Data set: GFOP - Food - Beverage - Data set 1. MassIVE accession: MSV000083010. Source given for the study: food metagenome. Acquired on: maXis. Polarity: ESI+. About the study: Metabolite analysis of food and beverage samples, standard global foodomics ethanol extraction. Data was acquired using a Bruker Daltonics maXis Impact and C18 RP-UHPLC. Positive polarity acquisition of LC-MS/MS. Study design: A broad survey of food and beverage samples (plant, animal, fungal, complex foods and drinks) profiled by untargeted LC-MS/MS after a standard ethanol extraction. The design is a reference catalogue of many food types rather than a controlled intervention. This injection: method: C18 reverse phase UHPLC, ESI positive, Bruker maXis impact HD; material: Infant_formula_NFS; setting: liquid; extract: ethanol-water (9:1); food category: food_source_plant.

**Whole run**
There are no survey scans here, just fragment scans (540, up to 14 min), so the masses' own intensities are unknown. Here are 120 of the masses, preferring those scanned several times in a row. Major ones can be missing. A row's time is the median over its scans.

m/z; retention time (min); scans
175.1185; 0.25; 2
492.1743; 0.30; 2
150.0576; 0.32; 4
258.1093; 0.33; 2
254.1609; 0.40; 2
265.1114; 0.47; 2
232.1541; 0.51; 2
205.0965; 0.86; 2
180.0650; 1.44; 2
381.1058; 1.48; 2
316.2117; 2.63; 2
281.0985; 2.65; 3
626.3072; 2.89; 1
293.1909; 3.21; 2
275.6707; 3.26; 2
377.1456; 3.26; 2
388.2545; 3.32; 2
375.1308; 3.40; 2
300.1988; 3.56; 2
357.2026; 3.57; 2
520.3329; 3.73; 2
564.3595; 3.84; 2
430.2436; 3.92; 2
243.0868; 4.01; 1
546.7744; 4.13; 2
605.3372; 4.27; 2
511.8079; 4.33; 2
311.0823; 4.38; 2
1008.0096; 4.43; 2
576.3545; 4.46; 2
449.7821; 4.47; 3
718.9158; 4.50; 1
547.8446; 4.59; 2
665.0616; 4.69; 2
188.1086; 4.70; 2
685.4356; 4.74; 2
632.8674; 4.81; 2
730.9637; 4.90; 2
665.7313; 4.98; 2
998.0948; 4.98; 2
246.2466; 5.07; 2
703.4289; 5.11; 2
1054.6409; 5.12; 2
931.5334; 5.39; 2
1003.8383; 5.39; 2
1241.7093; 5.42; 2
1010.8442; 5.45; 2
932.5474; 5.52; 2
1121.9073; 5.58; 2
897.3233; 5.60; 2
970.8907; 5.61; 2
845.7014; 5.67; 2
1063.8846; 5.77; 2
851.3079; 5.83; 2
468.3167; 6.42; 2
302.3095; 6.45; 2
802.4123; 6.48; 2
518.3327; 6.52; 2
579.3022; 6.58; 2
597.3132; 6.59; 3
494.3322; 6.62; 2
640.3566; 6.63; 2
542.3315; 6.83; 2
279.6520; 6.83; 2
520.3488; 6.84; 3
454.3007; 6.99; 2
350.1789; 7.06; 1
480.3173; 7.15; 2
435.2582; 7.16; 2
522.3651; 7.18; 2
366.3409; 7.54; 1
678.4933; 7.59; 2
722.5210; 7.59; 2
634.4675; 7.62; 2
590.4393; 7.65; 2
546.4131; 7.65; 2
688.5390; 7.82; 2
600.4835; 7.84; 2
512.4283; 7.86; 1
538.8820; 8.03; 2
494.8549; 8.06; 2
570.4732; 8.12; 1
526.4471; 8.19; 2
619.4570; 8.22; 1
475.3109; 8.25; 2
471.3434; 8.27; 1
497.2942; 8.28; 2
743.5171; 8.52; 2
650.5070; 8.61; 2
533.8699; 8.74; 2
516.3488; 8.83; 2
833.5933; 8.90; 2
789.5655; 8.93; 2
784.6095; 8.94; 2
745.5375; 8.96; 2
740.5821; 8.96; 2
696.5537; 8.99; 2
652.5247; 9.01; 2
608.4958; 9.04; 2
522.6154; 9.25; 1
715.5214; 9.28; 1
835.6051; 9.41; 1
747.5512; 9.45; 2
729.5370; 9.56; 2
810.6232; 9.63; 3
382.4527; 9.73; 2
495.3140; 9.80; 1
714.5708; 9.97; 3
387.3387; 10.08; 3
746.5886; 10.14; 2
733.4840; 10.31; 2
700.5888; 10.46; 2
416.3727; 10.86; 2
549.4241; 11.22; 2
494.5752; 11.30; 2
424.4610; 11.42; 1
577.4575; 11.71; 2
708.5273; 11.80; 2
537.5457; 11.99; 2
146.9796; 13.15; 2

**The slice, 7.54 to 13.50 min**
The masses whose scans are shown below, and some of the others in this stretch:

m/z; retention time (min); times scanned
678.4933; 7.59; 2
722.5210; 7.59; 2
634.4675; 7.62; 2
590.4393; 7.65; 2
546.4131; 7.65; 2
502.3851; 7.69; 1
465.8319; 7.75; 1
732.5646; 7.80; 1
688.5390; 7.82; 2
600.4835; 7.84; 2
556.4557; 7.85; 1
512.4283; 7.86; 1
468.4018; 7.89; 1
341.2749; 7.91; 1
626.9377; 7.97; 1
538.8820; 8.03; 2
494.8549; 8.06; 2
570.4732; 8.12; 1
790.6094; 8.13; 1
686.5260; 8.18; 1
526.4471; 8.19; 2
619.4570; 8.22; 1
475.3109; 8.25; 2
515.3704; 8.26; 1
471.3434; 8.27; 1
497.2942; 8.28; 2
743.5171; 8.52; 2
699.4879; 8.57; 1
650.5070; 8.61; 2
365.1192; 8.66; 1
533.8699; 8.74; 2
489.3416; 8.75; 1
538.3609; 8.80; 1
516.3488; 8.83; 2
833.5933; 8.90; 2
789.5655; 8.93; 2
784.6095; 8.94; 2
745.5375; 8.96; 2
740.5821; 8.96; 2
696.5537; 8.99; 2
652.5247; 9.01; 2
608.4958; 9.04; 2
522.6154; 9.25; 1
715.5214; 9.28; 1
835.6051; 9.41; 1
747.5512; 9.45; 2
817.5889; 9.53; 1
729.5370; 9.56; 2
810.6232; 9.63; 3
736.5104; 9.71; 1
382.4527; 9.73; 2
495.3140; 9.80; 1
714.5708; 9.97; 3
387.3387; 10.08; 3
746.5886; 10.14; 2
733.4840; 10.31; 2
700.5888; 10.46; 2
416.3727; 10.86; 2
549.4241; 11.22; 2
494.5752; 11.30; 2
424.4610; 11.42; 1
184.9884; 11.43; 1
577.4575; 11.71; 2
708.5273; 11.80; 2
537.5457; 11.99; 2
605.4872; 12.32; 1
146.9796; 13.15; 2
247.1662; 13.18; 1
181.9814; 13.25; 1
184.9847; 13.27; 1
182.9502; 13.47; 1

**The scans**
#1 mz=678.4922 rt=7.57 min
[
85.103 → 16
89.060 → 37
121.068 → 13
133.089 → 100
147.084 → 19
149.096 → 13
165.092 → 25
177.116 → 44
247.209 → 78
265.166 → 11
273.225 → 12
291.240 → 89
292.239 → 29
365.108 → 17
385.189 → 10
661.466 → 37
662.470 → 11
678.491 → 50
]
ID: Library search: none. Formula candidates: C36H72NO8S+, score 0.19. Losses from the precursor: NH3 to 661.466. Low-mass fragments fit 89.060 C4H9O2+. Commonly read as 89.060 (polyethylene glycol unit), though other structures fit.

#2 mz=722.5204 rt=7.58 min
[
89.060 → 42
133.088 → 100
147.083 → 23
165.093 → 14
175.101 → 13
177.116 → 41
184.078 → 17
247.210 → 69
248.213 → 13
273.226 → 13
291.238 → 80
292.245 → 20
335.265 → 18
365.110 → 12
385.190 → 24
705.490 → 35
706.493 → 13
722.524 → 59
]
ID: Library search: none. No formula scored well. Losses from the precursor: NH3 to 705.490. Low-mass fragments fit 89.060 C4H9O2+. Commonly read as 89.060 (polyethylene glycol unit), though other structures fit.

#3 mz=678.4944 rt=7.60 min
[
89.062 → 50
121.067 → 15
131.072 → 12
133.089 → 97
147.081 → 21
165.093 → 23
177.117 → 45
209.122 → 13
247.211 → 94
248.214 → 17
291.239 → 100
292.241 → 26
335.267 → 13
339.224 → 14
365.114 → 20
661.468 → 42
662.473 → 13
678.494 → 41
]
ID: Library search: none. No formula scored well. Losses from the precursor: NH3 to 661.468.

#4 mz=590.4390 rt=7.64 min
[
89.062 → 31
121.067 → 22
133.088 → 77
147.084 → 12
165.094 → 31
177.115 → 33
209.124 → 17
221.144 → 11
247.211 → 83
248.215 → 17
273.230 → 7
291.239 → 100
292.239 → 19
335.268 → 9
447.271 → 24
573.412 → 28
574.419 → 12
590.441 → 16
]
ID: Best ion formula, uncertain: C35H60NO6+. The call may need more than this one scan. Estimated probability 0.60.
Peak formulas, by exact mass:
- 590.441: C35H60NO6+ precursor
- 573.412: C35H57O6+ (loss of NH3)
- 447.271: C26H39O6+ (loss of C9H21N)

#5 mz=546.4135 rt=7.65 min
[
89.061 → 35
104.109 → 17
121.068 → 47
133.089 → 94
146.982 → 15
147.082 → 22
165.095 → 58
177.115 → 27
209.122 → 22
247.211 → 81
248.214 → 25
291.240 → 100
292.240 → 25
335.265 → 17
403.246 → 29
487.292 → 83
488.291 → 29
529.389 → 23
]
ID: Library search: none. No formula scored well. Losses from the precursor: NH3 to 529.389.

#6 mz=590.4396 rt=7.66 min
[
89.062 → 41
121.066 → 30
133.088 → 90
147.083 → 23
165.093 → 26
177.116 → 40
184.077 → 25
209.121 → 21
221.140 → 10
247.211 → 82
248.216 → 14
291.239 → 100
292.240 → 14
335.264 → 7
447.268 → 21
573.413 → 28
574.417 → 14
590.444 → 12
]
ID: Best ion formula, uncertain: C35H60NO6+. The call may need more than this one scan.

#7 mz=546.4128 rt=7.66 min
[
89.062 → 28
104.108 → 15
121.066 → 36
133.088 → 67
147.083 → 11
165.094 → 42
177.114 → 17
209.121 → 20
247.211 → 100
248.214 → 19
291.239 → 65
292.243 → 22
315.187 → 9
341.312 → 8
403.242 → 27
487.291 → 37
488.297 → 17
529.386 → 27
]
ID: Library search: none. No formula scored well. Losses from the precursor: NH3 to 529.386. Low-mass fragments fit 104.108 C5H14NO+.

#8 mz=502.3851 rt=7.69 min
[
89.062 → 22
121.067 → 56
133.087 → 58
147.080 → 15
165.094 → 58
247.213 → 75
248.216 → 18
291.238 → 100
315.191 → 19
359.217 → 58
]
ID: Best ion formula, uncertain: C31H52NO4+. A better scan would help confirm this. Estimated probability 0.71.
Peak formulas, by exact mass:
- 147.080: C10H11O+

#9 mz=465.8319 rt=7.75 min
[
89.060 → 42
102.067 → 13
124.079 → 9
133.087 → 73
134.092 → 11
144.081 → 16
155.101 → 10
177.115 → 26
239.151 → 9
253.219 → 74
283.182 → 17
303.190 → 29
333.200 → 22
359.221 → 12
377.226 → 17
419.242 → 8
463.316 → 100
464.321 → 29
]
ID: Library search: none. No formula scored well. Low-mass fragments fit 144.081 C10H10N+, 89.060 C4H9O2+. Commonly read as 89.060 (polyethylene glycol unit), though other structures fit.

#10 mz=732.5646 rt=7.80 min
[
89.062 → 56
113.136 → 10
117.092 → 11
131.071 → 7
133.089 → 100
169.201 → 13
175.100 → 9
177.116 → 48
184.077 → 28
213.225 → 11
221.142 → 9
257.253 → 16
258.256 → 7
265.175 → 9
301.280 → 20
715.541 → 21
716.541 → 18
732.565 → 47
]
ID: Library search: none. No formula scored well. Low-mass fragments fit 117.092 C6H13O2+.

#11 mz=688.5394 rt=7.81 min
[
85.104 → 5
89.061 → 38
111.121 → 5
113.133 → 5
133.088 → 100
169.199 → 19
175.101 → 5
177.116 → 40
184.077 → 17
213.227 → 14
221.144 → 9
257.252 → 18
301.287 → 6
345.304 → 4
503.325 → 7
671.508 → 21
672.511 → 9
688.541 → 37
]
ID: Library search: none. No formula scored well. Losses from the precursor: NH3 to 671.508. Low-mass fragments fit 113.133 C8H17+.

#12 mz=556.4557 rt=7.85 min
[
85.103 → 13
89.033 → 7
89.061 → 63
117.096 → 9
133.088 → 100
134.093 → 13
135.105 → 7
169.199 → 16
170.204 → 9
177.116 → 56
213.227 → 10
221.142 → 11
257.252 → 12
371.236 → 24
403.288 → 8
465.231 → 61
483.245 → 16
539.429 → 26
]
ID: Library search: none. No formula scored well. Losses from the precursor: NH3 to 539.429. Low-mass fragments fit 89.061 C4H9O2+. Commonly read as 89.061 (polyethylene glycol unit), though other structures fit.

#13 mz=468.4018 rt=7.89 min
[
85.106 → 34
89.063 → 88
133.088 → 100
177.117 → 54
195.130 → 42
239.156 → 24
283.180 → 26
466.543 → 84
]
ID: The ion is C26H55NNaO4+. Another ion of the same compound would help confirm this. Much of the strong signal is not assigned to this ion.

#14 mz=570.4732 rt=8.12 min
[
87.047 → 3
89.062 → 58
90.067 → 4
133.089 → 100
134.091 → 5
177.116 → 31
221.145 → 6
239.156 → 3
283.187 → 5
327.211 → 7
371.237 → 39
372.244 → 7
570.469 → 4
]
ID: Best ion formula, uncertain: C33H64NO6+. The call may need more than this one scan.

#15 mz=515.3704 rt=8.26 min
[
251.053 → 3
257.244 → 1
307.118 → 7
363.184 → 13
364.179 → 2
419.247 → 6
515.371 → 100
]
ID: The ion is C32H51O5+. A better scan would help confirm this.

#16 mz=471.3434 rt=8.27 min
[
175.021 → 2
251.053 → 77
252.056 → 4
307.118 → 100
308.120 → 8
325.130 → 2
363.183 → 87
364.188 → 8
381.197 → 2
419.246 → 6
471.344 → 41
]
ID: Best ion formula, uncertain: C30H47O4+. A better scan would help confirm this. Much of the strong signal is not assigned to this ion.

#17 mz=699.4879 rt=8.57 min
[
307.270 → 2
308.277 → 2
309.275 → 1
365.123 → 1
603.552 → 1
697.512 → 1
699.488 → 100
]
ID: Best ion formula, uncertain: C39H70O8P+. What was isolated is the M+2 isotope of that ion.

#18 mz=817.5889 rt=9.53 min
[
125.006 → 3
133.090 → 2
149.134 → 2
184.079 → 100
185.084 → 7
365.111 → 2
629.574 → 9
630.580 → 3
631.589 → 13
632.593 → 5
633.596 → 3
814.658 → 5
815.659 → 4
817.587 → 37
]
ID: Best ion formula, uncertain: C46H84NNaO7P+. What was isolated is the M+1 isotope of that ion.

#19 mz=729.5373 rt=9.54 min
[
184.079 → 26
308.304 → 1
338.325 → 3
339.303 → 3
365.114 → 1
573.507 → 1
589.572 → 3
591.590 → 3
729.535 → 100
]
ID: Best ion formula, uncertain: C41H78O8P+. A better scan would help confirm this.

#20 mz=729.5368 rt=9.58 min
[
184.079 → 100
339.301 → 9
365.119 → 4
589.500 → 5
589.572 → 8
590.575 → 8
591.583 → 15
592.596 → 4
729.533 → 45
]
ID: Best ion formula, uncertain: C41H78O8P+. A better scan would help confirm this. Much of the strong signal is not assigned to this ion.

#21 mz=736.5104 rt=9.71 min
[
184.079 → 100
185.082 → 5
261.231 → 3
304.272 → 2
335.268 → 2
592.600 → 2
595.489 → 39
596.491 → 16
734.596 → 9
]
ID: Best ion formula, uncertain: C38H75NO10P+. Much of the strong signal is not assigned to this ion.

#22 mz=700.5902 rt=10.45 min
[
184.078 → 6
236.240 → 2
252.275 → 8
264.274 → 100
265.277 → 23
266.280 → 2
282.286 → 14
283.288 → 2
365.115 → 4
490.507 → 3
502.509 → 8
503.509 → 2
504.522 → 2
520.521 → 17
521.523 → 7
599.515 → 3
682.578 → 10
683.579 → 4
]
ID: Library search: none. No formula scored well. Losses from the precursor: H2O to 682.578, C6H12O6 to 520.521.

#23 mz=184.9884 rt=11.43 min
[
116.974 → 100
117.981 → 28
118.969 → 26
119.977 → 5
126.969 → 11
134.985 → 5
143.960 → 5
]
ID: Reads as inorganic or metal-containing ion. Estimated probability 0.80.

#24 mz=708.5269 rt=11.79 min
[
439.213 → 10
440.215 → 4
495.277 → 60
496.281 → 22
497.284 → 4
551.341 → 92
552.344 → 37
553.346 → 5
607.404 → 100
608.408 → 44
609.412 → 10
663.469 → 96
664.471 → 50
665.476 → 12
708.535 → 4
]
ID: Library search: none. Formula candidates: C37H74NO11+, score 0.26. Losses from the precursor: C2H7N to 663.469.

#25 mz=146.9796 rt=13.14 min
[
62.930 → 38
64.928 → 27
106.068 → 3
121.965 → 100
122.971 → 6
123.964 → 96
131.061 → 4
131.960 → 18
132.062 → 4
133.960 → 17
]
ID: Reads as inorganic or metal-containing ion. Estimated probability 0.80.

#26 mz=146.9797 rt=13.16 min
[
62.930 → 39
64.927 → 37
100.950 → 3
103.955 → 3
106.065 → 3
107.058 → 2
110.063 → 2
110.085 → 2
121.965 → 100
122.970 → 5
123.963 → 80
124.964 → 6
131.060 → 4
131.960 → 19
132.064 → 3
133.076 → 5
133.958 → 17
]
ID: Reads as inorganic or metal-containing ion. Estimated probability 0.80.

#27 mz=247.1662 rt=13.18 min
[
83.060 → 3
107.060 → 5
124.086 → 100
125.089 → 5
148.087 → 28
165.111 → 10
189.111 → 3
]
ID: Best ion formula, uncertain: C12H19N6+. Estimated probability 0.74.
Peak formulas, by exact mass:
- 148.087: C8H10N3+ (loss of C4H9N3)
- 124.086: C6H10N3+ (loss of C6H9N3)
- 107.060: C6H7N2+ (loss of C6H12N4)

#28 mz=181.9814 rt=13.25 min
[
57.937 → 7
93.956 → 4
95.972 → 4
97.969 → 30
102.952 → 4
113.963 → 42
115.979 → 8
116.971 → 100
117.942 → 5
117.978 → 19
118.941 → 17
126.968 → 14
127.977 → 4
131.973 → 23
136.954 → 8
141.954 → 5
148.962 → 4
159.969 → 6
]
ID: Reads as inorganic or metal-containing ion. Estimated probability 0.80.

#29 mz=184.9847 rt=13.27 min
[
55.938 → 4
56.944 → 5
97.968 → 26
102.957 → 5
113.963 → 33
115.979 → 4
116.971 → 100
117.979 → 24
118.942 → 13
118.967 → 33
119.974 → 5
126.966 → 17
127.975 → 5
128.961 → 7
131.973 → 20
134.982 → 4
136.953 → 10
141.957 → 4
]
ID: Reads as inorganic or metal-containing ion. Estimated probability 0.80.

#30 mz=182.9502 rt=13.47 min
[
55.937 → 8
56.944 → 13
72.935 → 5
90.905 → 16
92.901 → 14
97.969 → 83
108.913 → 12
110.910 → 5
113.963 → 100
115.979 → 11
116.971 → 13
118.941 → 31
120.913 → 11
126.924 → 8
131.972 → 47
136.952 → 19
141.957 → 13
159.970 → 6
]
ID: Reads as inorganic or metal-containing ion. Estimated probability 0.80.

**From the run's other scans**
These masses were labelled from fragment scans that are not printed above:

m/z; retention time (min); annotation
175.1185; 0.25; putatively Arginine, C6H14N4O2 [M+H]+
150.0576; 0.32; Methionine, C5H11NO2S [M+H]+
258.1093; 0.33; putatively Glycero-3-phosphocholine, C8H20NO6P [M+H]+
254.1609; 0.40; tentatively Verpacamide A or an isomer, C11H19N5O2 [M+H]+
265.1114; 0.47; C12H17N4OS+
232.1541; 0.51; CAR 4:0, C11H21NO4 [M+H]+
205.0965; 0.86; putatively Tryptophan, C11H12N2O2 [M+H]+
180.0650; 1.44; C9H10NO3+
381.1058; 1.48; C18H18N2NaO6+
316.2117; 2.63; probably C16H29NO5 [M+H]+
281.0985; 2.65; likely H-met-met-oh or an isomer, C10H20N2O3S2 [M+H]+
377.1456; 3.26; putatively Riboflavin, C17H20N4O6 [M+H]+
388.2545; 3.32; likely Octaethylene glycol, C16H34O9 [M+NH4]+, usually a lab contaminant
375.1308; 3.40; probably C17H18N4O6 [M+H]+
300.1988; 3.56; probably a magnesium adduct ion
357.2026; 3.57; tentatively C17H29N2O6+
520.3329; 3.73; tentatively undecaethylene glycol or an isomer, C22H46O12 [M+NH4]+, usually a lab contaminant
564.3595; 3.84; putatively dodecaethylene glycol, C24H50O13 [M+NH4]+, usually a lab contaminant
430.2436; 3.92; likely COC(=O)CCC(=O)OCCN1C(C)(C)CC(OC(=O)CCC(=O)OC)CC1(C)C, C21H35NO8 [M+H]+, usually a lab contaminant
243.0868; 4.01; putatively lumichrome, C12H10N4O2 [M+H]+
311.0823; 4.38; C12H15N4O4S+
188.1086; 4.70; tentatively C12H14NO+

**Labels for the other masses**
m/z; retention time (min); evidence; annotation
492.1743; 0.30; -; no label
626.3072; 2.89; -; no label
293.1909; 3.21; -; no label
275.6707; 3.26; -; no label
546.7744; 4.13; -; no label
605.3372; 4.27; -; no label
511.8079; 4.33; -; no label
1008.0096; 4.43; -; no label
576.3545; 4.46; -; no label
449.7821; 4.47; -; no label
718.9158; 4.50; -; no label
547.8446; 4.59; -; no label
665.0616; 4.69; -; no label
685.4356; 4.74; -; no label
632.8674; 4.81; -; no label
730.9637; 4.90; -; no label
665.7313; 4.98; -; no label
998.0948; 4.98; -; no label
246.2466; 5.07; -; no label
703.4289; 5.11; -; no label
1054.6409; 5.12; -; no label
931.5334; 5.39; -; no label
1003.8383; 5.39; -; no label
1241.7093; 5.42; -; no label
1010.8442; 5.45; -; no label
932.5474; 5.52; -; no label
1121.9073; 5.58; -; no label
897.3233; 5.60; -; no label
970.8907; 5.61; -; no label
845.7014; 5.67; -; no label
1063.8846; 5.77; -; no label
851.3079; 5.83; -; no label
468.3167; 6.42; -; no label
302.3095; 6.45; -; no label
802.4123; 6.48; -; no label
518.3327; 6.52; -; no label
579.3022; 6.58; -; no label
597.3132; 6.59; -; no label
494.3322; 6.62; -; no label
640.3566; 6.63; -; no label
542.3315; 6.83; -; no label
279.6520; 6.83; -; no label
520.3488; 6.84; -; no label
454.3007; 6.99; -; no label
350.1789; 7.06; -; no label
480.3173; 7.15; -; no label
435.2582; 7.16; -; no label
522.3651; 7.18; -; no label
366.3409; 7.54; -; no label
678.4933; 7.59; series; likely an ethoxylated polymer, in a series 44.026 Da apart in neutral mass
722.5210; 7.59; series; likely an ethoxylated polymer, in a series 44.026 Da apart in neutral mass
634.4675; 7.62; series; likely an ethoxylated polymer, in a series 44.026 Da apart in neutral mass
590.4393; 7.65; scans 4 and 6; tentatively C35H60NO6+, in a PEG-type series, so probably a contaminant
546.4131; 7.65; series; likely an ethoxylated polymer, in a series 44.026 Da apart in neutral mass
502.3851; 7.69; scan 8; tentatively C31H52NO4+, in a PEG-type series, so probably a contaminant
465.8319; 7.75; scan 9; no label
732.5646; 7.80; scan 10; no label
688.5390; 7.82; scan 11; no label
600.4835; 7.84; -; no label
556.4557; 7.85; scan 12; no label
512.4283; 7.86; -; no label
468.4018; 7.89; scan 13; probably C26H55NNaO4+ (the spectrum may be mixed)
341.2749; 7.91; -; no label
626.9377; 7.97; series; likely an ethoxylated polymer, in a series 44.026 Da apart in neutral mass
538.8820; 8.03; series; likely an ethoxylated polymer, in a series 44.026 Da apart in neutral mass
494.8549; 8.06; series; likely an ethoxylated polymer, in a series 44.026 Da apart in neutral mass
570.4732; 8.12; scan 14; tentatively C33H64NO6+
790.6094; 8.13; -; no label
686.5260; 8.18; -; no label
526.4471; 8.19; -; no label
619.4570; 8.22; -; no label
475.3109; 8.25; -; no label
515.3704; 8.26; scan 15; probably C32H51O5+
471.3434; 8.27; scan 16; tentatively C30H47O4+ (the spectrum may be mixed)
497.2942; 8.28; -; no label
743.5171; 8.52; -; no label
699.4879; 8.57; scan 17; perhaps an isotope peak of C39H70O8P+
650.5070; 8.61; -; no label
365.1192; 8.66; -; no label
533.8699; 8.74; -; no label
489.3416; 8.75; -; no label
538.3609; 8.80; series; likely an ethoxylated polymer, in a series 44.026 Da apart in neutral mass
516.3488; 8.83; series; likely an ethoxylated polymer, in a series 44.026 Da apart in neutral mass
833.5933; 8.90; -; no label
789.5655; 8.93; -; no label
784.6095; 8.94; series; likely an ethoxylated polymer, in a series 44.026 Da apart in neutral mass
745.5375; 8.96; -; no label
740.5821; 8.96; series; likely an ethoxylated polymer, in a series 44.026 Da apart in neutral mass
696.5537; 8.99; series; likely an ethoxylated polymer, in a series 44.026 Da apart in neutral mass
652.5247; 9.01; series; likely an ethoxylated polymer, in a series 44.026 Da apart in neutral mass
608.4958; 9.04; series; likely an ethoxylated polymer, in a series 44.026 Da apart in neutral mass
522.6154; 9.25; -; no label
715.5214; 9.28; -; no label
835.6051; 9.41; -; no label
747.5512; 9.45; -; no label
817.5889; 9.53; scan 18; perhaps an isotope peak of C46H84NNaO7P+
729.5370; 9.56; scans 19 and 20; tentatively C41H78O8P+
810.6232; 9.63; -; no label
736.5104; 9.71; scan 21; tentatively C38H75NO10P+ (the spectrum may be mixed)
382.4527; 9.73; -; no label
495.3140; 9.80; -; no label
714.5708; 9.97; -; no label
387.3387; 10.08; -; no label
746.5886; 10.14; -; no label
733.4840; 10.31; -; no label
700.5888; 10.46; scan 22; no label
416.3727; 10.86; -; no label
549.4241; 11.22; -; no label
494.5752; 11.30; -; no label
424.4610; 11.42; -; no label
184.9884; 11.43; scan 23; probably an inorganic or metal-containing ion
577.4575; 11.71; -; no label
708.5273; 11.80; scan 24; no label
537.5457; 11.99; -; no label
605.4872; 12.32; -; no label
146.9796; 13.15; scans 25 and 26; probably an inorganic or metal-containing ion
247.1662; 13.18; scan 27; tentatively C12H19N6+
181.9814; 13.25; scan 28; probably an inorganic or metal-containing ion
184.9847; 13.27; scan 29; probably an inorganic or metal-containing ion
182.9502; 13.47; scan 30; probably an inorganic or metal-containing ion